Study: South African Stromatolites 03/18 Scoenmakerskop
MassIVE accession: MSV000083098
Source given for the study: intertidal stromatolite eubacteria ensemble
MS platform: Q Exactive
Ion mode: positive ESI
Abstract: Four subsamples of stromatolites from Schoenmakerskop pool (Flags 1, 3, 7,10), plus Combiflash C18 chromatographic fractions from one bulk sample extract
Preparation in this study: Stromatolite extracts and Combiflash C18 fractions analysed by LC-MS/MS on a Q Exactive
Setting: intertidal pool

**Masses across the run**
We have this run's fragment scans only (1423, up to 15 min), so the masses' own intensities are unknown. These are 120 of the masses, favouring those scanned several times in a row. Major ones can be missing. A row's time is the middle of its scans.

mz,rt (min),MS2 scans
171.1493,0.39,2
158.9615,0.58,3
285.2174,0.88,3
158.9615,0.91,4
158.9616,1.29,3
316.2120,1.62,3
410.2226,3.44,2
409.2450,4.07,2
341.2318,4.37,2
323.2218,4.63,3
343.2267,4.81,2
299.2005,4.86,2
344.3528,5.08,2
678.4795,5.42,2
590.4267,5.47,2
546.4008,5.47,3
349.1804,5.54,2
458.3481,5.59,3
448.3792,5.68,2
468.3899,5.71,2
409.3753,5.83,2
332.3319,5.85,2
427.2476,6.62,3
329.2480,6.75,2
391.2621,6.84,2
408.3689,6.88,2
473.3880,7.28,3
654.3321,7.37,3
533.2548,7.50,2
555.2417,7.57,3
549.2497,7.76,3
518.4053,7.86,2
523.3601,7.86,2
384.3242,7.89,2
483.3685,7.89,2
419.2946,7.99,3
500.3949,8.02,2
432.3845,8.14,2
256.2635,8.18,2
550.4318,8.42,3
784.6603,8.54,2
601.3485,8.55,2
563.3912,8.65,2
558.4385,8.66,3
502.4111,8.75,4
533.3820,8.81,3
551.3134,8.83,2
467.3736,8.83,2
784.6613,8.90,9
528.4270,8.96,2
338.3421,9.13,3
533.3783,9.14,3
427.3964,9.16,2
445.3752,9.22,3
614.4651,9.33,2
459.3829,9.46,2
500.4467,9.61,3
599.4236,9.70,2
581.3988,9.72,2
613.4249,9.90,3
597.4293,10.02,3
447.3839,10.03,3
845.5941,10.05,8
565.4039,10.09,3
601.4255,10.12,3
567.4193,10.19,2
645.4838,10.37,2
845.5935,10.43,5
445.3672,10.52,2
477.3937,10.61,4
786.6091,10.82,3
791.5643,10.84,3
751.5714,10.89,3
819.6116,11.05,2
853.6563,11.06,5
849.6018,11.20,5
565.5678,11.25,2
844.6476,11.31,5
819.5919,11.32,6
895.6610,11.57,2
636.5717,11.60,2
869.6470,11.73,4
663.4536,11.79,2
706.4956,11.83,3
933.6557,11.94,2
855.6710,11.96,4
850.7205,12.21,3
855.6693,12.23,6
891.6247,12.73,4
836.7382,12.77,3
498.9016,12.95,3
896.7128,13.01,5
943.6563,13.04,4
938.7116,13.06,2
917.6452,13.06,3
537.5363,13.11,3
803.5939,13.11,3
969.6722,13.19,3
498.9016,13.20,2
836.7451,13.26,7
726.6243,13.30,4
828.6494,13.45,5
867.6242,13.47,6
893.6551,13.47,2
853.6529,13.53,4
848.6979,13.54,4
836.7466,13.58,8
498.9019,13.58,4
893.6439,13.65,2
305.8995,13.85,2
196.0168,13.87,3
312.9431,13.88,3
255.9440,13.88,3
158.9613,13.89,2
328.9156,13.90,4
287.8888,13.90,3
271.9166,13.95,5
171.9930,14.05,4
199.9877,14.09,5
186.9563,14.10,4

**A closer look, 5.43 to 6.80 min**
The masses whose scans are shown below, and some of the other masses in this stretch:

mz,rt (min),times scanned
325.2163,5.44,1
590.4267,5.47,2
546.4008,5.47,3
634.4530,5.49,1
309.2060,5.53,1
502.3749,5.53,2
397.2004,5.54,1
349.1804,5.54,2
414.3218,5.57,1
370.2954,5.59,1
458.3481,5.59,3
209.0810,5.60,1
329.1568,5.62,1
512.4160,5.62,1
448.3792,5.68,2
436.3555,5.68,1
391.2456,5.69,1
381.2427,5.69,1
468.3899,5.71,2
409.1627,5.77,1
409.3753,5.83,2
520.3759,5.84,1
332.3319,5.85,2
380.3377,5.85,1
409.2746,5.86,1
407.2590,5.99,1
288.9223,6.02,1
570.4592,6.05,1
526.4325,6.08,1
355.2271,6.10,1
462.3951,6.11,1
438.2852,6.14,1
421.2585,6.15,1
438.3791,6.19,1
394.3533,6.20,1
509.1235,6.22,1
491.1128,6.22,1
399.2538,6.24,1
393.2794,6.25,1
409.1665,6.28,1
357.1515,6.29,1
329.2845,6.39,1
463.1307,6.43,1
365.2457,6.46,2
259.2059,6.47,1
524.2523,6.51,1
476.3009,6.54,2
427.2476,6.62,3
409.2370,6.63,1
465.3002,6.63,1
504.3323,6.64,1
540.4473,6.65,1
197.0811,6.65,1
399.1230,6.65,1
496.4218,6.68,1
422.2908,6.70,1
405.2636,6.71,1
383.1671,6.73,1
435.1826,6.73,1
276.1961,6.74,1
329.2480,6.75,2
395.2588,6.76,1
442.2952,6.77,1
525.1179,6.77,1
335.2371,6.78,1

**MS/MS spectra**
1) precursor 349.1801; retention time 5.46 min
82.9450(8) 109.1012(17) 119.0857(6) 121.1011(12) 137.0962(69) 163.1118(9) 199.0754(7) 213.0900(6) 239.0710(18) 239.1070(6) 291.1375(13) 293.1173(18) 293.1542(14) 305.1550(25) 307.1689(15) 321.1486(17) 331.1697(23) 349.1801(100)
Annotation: Ion formula C23H25O3+; adduct and structure open. (p = 0.95).
Peak formulas, by exact mass: m/z 349.1801 precursor | m/z 331.1697 C23H23O2+ (H2O lost) | m/z 321.1486 C21H21O3+ (C2H4 lost) | m/z 307.1689 C21H23O2+ (C2H2O lost) | m/z 305.1550 C21H21O2+ (C2H4O lost) | m/z 293.1542 C20H21O2+ (C3H4O lost) | m/z 293.1173 C19H17O3+ (C4H8 lost) | m/z 291.1375 C20H19O2+ (C3H6O lost) | m/z 239.1070 C16H15O2+ | m/z 239.0710 C15H11O3+ | m/z 199.0754 C13H11O2+ | m/z 163.1118 C11H15O+ | m/z 137.0962 C9H13O+ | m/z 121.1011 C9H13+ | m/z 119.0857 C9H11+ | m/z 109.1012 C8H13+

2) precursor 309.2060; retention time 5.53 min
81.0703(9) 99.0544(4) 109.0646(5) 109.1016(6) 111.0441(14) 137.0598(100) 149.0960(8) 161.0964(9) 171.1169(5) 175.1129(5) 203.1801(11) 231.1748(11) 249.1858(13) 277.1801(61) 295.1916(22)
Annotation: C18H29O4+; most likely C18H28O4 as [M+H]+. No structure assigned. (p = 0.78).
Peak formulas, by exact mass: m/z 295.1916 C17H27O4+ (CH2 lost) | m/z 277.1801 C17H25O3+ (CH4O lost) | m/z 249.1858 C16H25O2+ (C2H4O2 lost) | m/z 231.1748 C16H23O+ (C2H6O3 lost) | m/z 203.1801 C15H23+ | m/z 161.0964 C11H13O+ | m/z 149.0960 C10H13O+ | m/z 137.0598 C8H9O2+ | m/z 111.0441 C6H7O2+ | m/z 109.1016 C8H13+ | m/z 109.0646 C7H9O+ | m/z 81.0703 C6H9+

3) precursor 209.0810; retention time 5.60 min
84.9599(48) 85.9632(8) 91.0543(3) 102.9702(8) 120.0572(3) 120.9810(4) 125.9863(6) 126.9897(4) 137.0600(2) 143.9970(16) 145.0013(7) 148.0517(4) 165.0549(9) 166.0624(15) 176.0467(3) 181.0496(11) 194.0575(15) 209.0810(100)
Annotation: Best ion formula, uncertain: C11H13O4+.

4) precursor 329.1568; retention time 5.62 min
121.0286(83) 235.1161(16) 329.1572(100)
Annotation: Candidate ion formulas, none certain: C20H25O2S+ 0.68; C14H26NaO7+ 0.10. The first would be C20H24O2S as [M+H]+. Assuming C20H25O2S+: fragments: 235.1161 C14H19OS+, 121.0286 C7H5O2+.

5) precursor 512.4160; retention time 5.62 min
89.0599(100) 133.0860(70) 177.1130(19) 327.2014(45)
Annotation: C26H58NO8+; most likely C26H54O8 as [M+NH4]+. No structure assigned. (p = 0.96). Class: Organooxygen compounds.
Peak formulas, by exact mass: m/z 327.2014 C14H31O8+ | m/z 177.1130 C8H17O4+ | m/z 133.0860 C6H13O3+ | m/z 89.0599 C4H9O2+

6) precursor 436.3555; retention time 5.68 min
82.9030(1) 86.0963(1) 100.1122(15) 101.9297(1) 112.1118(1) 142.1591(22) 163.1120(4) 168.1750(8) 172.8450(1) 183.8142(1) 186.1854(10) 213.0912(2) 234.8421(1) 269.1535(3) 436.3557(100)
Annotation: By mass alone: 168.1750 C11H22N+, 163.1120 C11H15O+, 142.1591 C9H20N+, 112.1118 C7H14N+, 100.1122 C6H14N+. Candidate ion formulas, none certain: C23H51NO4P+ 0.37; C25H46N3O3+ 0.15.

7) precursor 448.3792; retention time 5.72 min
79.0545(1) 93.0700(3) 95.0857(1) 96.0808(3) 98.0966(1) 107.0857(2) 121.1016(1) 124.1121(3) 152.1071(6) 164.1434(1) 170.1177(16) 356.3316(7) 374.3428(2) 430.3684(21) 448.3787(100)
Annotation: Ion formula C28H50NO3+; adduct and structure open. (p = 0.98).
Peak formulas, by exact mass: m/z 448.3787 precursor | m/z 430.3684 C28H48NO2+ (H2O lost) | m/z 374.3428 C25H44NO+ (C3H6O2 lost) | m/z 356.3316 C25H42N+ (C3H8O3 lost) | m/z 170.1177 C9H16NO2+ | m/z 164.1434 C11H18N+ | m/z 152.1071 C9H14NO+ | m/z 124.1121 C8H14N+ | m/z 121.1016 C9H13+ | m/z 107.0857 C8H11+ | m/z 98.0966 C6H12N+ | m/z 96.0808 C6H10N+ | m/z 95.0857 C7H11+ | m/z 93.0700 C7H9+ | m/z 79.0545 C6H7+

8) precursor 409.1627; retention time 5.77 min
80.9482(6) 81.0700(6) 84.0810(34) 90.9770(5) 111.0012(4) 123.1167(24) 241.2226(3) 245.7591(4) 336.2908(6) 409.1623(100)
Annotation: By mass alone: 123.1167 C9H15+, 84.0810 C5H10N+, 81.0700 C6H9+. Commonly read as 84.0810 (lysine or pipecolate immonium), though other structures fit.

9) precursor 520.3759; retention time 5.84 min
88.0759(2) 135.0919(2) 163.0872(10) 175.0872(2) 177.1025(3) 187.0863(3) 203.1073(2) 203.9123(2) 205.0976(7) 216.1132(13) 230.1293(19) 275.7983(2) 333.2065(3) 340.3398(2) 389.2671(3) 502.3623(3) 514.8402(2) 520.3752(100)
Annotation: By mass alone: 135.0919 C8H11N2+, 88.0759 C4H10NO+. Candidate ion formulas, none certain: C29H50N3O5+ 0.34.

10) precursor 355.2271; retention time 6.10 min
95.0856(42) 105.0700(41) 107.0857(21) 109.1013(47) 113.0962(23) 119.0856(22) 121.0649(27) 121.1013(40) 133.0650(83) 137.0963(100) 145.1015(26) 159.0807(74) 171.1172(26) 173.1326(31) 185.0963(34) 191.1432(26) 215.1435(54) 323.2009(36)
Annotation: Best ion formula, uncertain: C23H31O3+. (p = 0.70).
Peak formulas, by exact mass: m/z 323.2009 C22H27O2+ (CH4O lost) | m/z 215.1435 C15H19O+ | m/z 191.1432 C13H19O+ | m/z 185.0963 C13H13O+ | m/z 173.1326 C13H17+ | m/z 171.1172 C13H15+ | m/z 159.0807 C11H11O+ | m/z 145.1015 C11H13+ | m/z 137.0963 C9H13O+ | m/z 133.0650 C9H9O+ | m/z 121.1013 C9H13+ | m/z 121.0649 C8H9O+ | m/z 119.0856 C9H11+ | m/z 113.0962 C7H13O+ | m/z 109.1013 C8H13+ | m/z 107.0857 C8H11+ | m/z 105.0700 C8H9+ | m/z 95.0856 C7H11+

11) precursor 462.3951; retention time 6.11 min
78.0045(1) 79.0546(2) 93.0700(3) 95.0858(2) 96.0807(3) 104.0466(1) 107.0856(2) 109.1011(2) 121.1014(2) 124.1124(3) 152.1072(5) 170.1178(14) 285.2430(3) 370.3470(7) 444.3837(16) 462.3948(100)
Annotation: C29H52NO3+; most likely C29H51NO3 as [M+H]+. No structure assigned. (p = 0.77).
Peak formulas, by exact mass: m/z 462.3948 precursor | m/z 444.3837 C29H50NO2+ (H2O lost) | m/z 370.3470 C26H44N+ (C3H8O3 lost) | m/z 285.2430 C17H33O3+ | m/z 170.1178 C9H16NO2+ | m/z 152.1072 C9H14NO+ | m/z 124.1124 C8H14N+ | m/z 121.1014 C9H13+ | m/z 109.1011 C8H13+ | m/z 107.0856 C8H11+ | m/z 96.0807 C6H10N+ | m/z 95.0858 C7H11+ | m/z 93.0700 C7H9+ | m/z 79.0546 C6H7+
Ranked candidates for C29H51NO3 [M+H]+: CCC(CCC(C)C1CCC2C3CCC(=NO)C(C)(CCC(=O)OC)C3CCC12C)C(C)C (0.07) | araguspongine C, OC12CCCCCCC3CCC4CCCC(CCCCCCC5CCN(CCC1)C2O5)C4O3 (0.06) | something else (0.87)

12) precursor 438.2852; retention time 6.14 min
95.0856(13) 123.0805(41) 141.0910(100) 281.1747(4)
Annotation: Ion formula C24H40NO6+; adduct and structure open. (p = 0.99).
Peak formulas, by exact mass: m/z 281.1747 C16H25O4+ | m/z 141.0910 C8H13O2+ | m/z 123.0805 C8H11O+ | m/z 95.0856 C7H11+

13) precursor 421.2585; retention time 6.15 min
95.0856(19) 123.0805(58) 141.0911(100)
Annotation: Ion formula C24H37O6+; adduct and structure open. (p = 0.98).
Peak formulas, by exact mass: m/z 141.0911 C8H13O2+ | m/z 123.0805 C8H11O+ | m/z 95.0856 C7H11+
Ranked candidates: (5,5-dimethyl-3-oxocyclohexen-1-yl) 2-methylpropanoate, CC(C)C(=O)OC1=CC(=O)CC(C)(C)C1 as [2M+H]+ (0.06) | (3,3-dimethyl-6-oxocyclohexen-1-yl) butanoate, CCCC(=O)OC1=CC(C)(C)CCC1=O as [2M+H]+ (0.04) | CC1CCCC=CC(=O)OC(C)CCCC=CC(=O)OC(C)CCCC=CC(=O)O1 as [M+H]+ (0.04) | something else (0.86)

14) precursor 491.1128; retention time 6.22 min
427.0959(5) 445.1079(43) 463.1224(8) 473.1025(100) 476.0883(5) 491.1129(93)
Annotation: Ion formula C30H19O7+; adduct and structure open. (p = 0.98).
Peak formulas, by exact mass: m/z 491.1129 precursor | m/z 473.1025 C30H17O6+ (H2O lost) | m/z 445.1079 C29H17O5+ (CH2O2 lost) | m/z 427.0959 C29H15O4+ (CH2O2 + H2O lost)

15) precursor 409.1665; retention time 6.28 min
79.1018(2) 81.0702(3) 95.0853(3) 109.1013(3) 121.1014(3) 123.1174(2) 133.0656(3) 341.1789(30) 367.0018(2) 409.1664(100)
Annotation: By mass alone: 123.1174 C9H15+, 121.1014 C9H13+, 109.1013 C8H13+, 95.0853 C7H11+, 81.0702 C6H9+. Candidate ion formulas, none certain: C21H29O6S+ 0.13.

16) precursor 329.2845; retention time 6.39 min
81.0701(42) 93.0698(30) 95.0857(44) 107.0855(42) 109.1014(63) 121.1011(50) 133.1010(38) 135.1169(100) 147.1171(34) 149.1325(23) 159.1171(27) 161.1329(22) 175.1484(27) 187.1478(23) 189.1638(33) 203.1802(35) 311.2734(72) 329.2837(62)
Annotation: Ion formula C23H37O+; adduct and structure open. (p = 0.98).
Peak formulas, by exact mass: m/z 329.2837 precursor | m/z 311.2734 C23H35+ (H2O lost) | m/z 203.1802 C15H23+ | m/z 189.1638 C14H21+ | m/z 187.1478 C14H19+ | m/z 175.1484 C13H19+ | m/z 161.1329 C12H17+ | m/z 159.1171 C12H15+ | m/z 149.1325 C11H17+ | m/z 147.1171 C11H15+ | m/z 135.1169 C10H15+ | m/z 133.1010 C10H13+ | m/z 121.1011 C9H13+ | m/z 109.1014 C8H13+ | m/z 107.0855 C8H11+ | m/z 95.0857 C7H11+ | m/z 93.0698 C7H9+ | m/z 81.0701 C6H9+

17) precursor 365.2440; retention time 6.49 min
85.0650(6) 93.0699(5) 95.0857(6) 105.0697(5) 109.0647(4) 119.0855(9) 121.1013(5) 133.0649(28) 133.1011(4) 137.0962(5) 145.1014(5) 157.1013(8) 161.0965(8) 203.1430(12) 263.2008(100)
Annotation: By mass alone: 157.1013 C12H13+, 145.1014 C11H13+, 137.0962 C9H13O+, 121.1013 C9H13+, 119.0855 C9H11+, 95.0857 C7H11+, 85.0650 C5H9O+.

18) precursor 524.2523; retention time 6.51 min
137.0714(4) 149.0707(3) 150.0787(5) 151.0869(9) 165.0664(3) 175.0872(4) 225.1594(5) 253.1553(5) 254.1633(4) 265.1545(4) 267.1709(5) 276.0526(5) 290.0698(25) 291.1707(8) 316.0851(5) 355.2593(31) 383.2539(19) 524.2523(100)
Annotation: By mass alone: 151.0869 C8H11N2O+, 137.0714 C7H9N2O+.

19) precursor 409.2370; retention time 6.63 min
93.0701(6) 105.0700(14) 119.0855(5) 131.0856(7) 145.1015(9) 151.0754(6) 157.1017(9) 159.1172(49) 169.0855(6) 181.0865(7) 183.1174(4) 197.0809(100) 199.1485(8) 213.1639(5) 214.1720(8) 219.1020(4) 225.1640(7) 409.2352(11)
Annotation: Candidate ion formulas, none certain: C26H33O4+ 0.82. Assuming C26H33O4+: peaks explained: 225.1640 C17H21+, 219.1020 C13H15O3+, 213.1639 C16H21+, 199.1485 C15H19+, 197.0809 C10H13O4+, 183.1174 C14H15+, 181.0865 C10H13O3+, 169.0855 C9H13O3+, 159.1172 C12H15+, 157.1017 C12H13+, 151.0754 C9H11O2+, 145.1015 C11H13+, 131.0856 C10H11+, 119.0855 C9H11+, 105.0700 C8H9+, 93.0701 C7H9+.

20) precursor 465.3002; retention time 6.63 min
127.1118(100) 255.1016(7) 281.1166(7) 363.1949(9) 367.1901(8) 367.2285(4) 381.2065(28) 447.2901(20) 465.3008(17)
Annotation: Best ion formula, uncertain: C30H41O4+. (p = 0.80).
Peak formulas, by exact mass: m/z 465.3008 precursor | m/z 447.2901 C30H39O3+ (H2O lost) | m/z 381.2065 C24H29O4+ (C6H12 lost) | m/z 367.2285 C24H31O3+ (C6H10O lost) | m/z 367.1901 C23H27O4+ (C7H14 lost) | m/z 363.1949 C24H27O3+ | m/z 281.1166 C18H17O3+ | m/z 255.1016 C16H15O3+ | m/z 127.1118 C8H15O+

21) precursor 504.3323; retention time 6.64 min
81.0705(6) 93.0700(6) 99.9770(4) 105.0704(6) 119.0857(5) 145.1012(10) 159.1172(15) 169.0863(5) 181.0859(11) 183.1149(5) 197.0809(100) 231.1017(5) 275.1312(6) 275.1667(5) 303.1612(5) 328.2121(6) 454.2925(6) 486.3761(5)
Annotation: Best ion formula, uncertain: C29H46NO6+. (p = 0.74).
Peak formulas, by exact mass: m/z 328.2121 C17H30NO5+ | m/z 231.1017 C14H15O3+ | m/z 197.0809 C10H13O4+ | m/z 181.0859 C10H13O3+ | m/z 169.0863 C9H13O3+ | m/z 159.1172 C12H15+ | m/z 145.1012 C11H13+ | m/z 119.0857 C9H11+ | m/z 105.0704 C8H9+ | m/z 93.0700 C7H9+ | m/z 81.0705 C6H9+

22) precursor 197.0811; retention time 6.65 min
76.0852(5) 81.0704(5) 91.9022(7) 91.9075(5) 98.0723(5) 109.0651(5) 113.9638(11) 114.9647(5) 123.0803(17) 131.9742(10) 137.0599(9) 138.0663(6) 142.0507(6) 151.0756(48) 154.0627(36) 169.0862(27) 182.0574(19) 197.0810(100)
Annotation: Ion formula C10H13O4+; adduct and structure open. (p = 1.00).
Peak formulas, by exact mass: m/z 197.0810 precursor | m/z 182.0574 C9H10O4+• | m/z 169.0862 C9H13O3+ (CO lost) | m/z 154.0627 C8H10O3+• | m/z 151.0756 C9H11O2+ (CH2O2 lost) | m/z 137.0599 C8H9O2+ (C2H4O2 lost) | m/z 123.0803 C8H11O+ (C2H2O3 lost) | m/z 109.0651 C7H9O+ (C3H4O3 lost) | m/z 81.0704 C6H9+

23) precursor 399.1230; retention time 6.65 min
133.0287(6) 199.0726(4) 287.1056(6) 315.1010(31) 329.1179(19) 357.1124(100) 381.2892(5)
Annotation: Best ion formula, uncertain: C25H19O5+. (p = 0.64).
Peak formulas, by exact mass: m/z 357.1124 C23H17O4+ (C2H2O lost) | m/z 329.1179 C22H17O3+ (C3H2O2 lost) | m/z 315.1010 C21H15O3+ (C4H4O2 lost) | m/z 133.0287 C8H5O2+
Ranked candidates for C25H18O5 [M+H]+: COc1ccccc1C1CC(=O)Oc2ccc3c(c21)OC(=Cc1ccccc1)C3=O (0.11) | COc1ccc(C=C2Oc3c(ccc4c3C(c3ccccc3)CC(=O)O4)C2=O)cc1 (0.05) | (3-acetyloxy-6-methoxybenzo[a]pyren-1-yl) acetate, COc1c2ccccc2c2ccc3c(OC(C)=O)cc(OC(C)=O)c4ccc1c2c43 (0.05) | something else (0.79)

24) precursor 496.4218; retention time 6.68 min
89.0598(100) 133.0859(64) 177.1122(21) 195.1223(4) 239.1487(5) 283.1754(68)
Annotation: C26H58NO7+; most likely C26H54O7 as [M+NH4]+. No structure assigned. (p = 0.92). Class: Organooxygen compounds.
Peak formulas, by exact mass: m/z 283.1754 C12H27O7+ | m/z 239.1487 C10H23O6+ | m/z 195.1223 C8H19O5+

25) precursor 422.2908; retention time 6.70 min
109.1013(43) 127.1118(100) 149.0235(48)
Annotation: Best ion formula, uncertain: C24H40NO5+. (p = 0.86).
Peak formulas, by exact mass: m/z 149.0235 C8H5O3+ | m/z 127.1118 C8H15O+ | m/z 109.1013 C8H13+

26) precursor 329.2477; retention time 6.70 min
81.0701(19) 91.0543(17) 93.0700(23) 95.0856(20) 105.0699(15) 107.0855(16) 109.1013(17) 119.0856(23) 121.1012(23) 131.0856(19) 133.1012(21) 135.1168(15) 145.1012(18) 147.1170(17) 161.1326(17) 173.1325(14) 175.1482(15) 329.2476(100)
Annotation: Ion formula C22H33O2+; adduct and structure open. (p = 1.00). Class: Fatty Acyls.
Peak formulas, by exact mass: m/z 329.2476 precursor | m/z 175.1482 C13H19+ | m/z 173.1325 C13H17+ | m/z 161.1326 C12H17+ | m/z 147.1170 C11H15+ | m/z 145.1012 C11H13+ | m/z 135.1168 C10H15+ | m/z 133.1012 C10H13+ | m/z 131.0856 C10H11+ | m/z 121.1012 C9H13+ | m/z 119.0856 C9H11+ | m/z 109.1013 C8H13+ | m/z 107.0855 C8H11+ | m/z 105.0699 C8H9+ | m/z 95.0856 C7H11+ | m/z 93.0700 C7H9+ | m/z 91.0543 C7H7+ | m/z 81.0701 C6H9+

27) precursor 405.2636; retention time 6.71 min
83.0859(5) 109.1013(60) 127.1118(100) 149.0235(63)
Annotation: C24H37O5+; most likely C24H36O5 as [M+H]+. No structure assigned. (p = 0.98). Class: Benzene and substituted derivatives.
Peak formulas, by exact mass: m/z 149.0235 C8H5O3+ | m/z 127.1118 C8H15O+ | m/z 109.1013 C8H13+ | m/z 83.0859 C6H11+

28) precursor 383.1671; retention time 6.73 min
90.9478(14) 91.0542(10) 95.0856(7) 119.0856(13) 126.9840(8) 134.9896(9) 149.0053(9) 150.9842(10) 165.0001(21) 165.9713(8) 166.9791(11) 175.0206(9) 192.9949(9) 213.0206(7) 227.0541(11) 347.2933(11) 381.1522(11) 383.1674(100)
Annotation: Probably not a sample metabolite as such: iron adduct ion, FeC14H35N2O4S+. (p = 0.58)

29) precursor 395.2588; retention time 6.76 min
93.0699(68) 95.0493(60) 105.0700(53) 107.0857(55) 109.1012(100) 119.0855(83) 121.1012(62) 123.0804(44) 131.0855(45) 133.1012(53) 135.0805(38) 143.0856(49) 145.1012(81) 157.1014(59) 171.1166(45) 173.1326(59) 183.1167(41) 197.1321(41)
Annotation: Best ion formula, uncertain: C26H35O3+. (p = 0.77).
Peak formulas, by exact mass: m/z 197.1321 C15H17+ | m/z 183.1167 C14H15+ | m/z 173.1326 C13H17+ | m/z 171.1166 C13H15+ | m/z 157.1014 C12H13+ | m/z 145.1012 C11H13+ | m/z 143.0856 C11H11+ | m/z 135.0805 C9H11O+ | m/z 133.1012 C10H13+ | m/z 131.0855 C10H11+ | m/z 123.0804 C8H11O+ | m/z 121.1012 C9H13+ | m/z 119.0855 C9H11+ | m/z 109.1012 C8H13+ | m/z 107.0857 C8H11+ | m/z 105.0700 C8H9+ | m/z 95.0493 C6H7O+ | m/z 93.0699 C7H9+

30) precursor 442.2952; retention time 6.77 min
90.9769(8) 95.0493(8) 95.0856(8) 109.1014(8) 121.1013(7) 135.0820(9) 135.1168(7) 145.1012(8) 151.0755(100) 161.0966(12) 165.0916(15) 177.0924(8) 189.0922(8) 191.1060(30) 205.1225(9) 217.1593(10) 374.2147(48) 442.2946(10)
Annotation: Best ion formula, uncertain: C27H40NO4+. (p = 0.80).
Peak formulas, by exact mass: m/z 442.2946 precursor | m/z 217.1593 C15H21O+ | m/z 205.1225 C13H17O2+ | m/z 191.1060 C12H15O2+ | m/z 189.0922 C12H13O2+ | m/z 165.0916 C10H13O2+ | m/z 161.0966 C11H13O+ | m/z 151.0755 C9H11O2+ | m/z 145.1012 C11H13+ | m/z 135.1168 C10H15+ | m/z 121.1013 C9H13+ | m/z 109.1014 C8H13+ | m/z 95.0856 C7H11+ | m/z 95.0493 C6H7O+

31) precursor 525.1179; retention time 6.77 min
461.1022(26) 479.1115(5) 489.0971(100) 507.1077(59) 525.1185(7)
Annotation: C30H21O9+; most likely C30H20O9 as [M+H]+. No structure assigned. (p = 0.90). Class: Anthracenes.
Peak formulas, by exact mass: m/z 525.1185 precursor | m/z 507.1077 C30H19O8+ (H2O lost) | m/z 489.0971 C30H17O7+ (2 H2O lost) | m/z 479.1115 C29H19O7+ (CH2O2 lost) | m/z 461.1022 C29H17O6+ (CH2O2 + H2O lost)

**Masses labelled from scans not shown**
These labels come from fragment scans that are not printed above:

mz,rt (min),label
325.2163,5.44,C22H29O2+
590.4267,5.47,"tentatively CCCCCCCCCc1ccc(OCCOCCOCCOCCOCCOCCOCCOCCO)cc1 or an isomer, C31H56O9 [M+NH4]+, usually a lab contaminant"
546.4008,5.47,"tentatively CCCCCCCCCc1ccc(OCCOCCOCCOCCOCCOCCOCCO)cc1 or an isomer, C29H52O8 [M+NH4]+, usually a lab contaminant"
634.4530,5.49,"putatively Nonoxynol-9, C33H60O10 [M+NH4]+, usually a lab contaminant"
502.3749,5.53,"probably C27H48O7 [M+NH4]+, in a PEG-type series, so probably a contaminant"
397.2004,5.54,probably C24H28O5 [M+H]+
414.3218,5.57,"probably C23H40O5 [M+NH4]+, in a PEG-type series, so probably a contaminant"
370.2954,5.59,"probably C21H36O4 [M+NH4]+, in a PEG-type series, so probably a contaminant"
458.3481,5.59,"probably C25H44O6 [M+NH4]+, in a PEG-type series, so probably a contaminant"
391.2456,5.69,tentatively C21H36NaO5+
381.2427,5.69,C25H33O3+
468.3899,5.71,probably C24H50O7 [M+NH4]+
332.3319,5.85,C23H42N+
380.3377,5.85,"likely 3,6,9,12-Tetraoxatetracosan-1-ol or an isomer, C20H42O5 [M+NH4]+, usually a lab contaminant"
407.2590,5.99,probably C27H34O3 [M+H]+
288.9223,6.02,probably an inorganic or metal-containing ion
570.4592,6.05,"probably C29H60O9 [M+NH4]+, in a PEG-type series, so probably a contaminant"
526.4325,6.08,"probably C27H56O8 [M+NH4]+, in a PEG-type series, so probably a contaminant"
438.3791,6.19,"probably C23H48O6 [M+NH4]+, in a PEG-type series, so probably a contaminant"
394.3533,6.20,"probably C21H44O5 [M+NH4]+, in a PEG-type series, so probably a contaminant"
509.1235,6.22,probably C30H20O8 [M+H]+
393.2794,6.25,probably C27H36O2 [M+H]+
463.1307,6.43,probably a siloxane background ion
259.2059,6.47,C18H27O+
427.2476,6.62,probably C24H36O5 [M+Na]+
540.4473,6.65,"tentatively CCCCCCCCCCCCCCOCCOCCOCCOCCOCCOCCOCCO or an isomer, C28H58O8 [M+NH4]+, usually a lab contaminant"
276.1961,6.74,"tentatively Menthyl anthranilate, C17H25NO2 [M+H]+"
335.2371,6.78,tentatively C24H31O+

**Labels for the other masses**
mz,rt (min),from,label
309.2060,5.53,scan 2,probably C18H28O4 [M+H]+
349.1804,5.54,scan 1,C23H25O3+
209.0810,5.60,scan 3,tentatively C11H13O4+
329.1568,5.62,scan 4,no label
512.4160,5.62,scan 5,probably C26H54O8 [M+NH4]+
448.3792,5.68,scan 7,C28H50NO3+
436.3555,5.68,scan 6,no label
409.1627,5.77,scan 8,no label
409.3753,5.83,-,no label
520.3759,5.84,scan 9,no label
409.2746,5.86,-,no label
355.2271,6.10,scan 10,tentatively C23H31O3+
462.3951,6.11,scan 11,probably C29H51NO3 [M+H]+
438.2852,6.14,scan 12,C24H40NO6+
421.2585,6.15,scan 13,C24H37O6+
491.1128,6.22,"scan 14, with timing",probably [M+H-H2O]+ of the molecule that gives 509.1235 (C30H20O8)
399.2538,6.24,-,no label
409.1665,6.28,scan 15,no label
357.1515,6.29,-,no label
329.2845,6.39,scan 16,C23H37O+
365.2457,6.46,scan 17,no label
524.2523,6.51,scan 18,no label
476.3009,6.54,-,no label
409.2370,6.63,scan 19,no label
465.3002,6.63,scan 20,tentatively C30H41O4+
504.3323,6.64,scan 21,tentatively C29H46NO6+
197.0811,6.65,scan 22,C10H13O4+
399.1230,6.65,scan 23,tentatively C25H19O5+
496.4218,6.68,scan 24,probably C26H54O7 [M+NH4]+
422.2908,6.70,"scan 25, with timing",probably [M+NH4]+ of the molecule that gives 405.2636 (C24H36O5)
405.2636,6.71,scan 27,probably C24H36O5 [M+H]+
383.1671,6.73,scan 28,probably an iron adduct ion
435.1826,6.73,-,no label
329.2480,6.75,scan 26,C22H33O2+
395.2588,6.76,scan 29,tentatively C26H35O3+
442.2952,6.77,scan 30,tentatively C27H40NO4+
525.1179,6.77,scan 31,probably C30H20O9 [M+H]+

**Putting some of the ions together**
- At 6.22 min, 2 masses probably come from one molecule, C30H20O8: 509.1235 [M+H]+ and 491.1128 [M+H-H2O]+.
- At 6.71 min, 2 masses probably come from one molecule, C24H36O5: 405.2636 [M+H]+ and 422.2908 [M+NH4]+.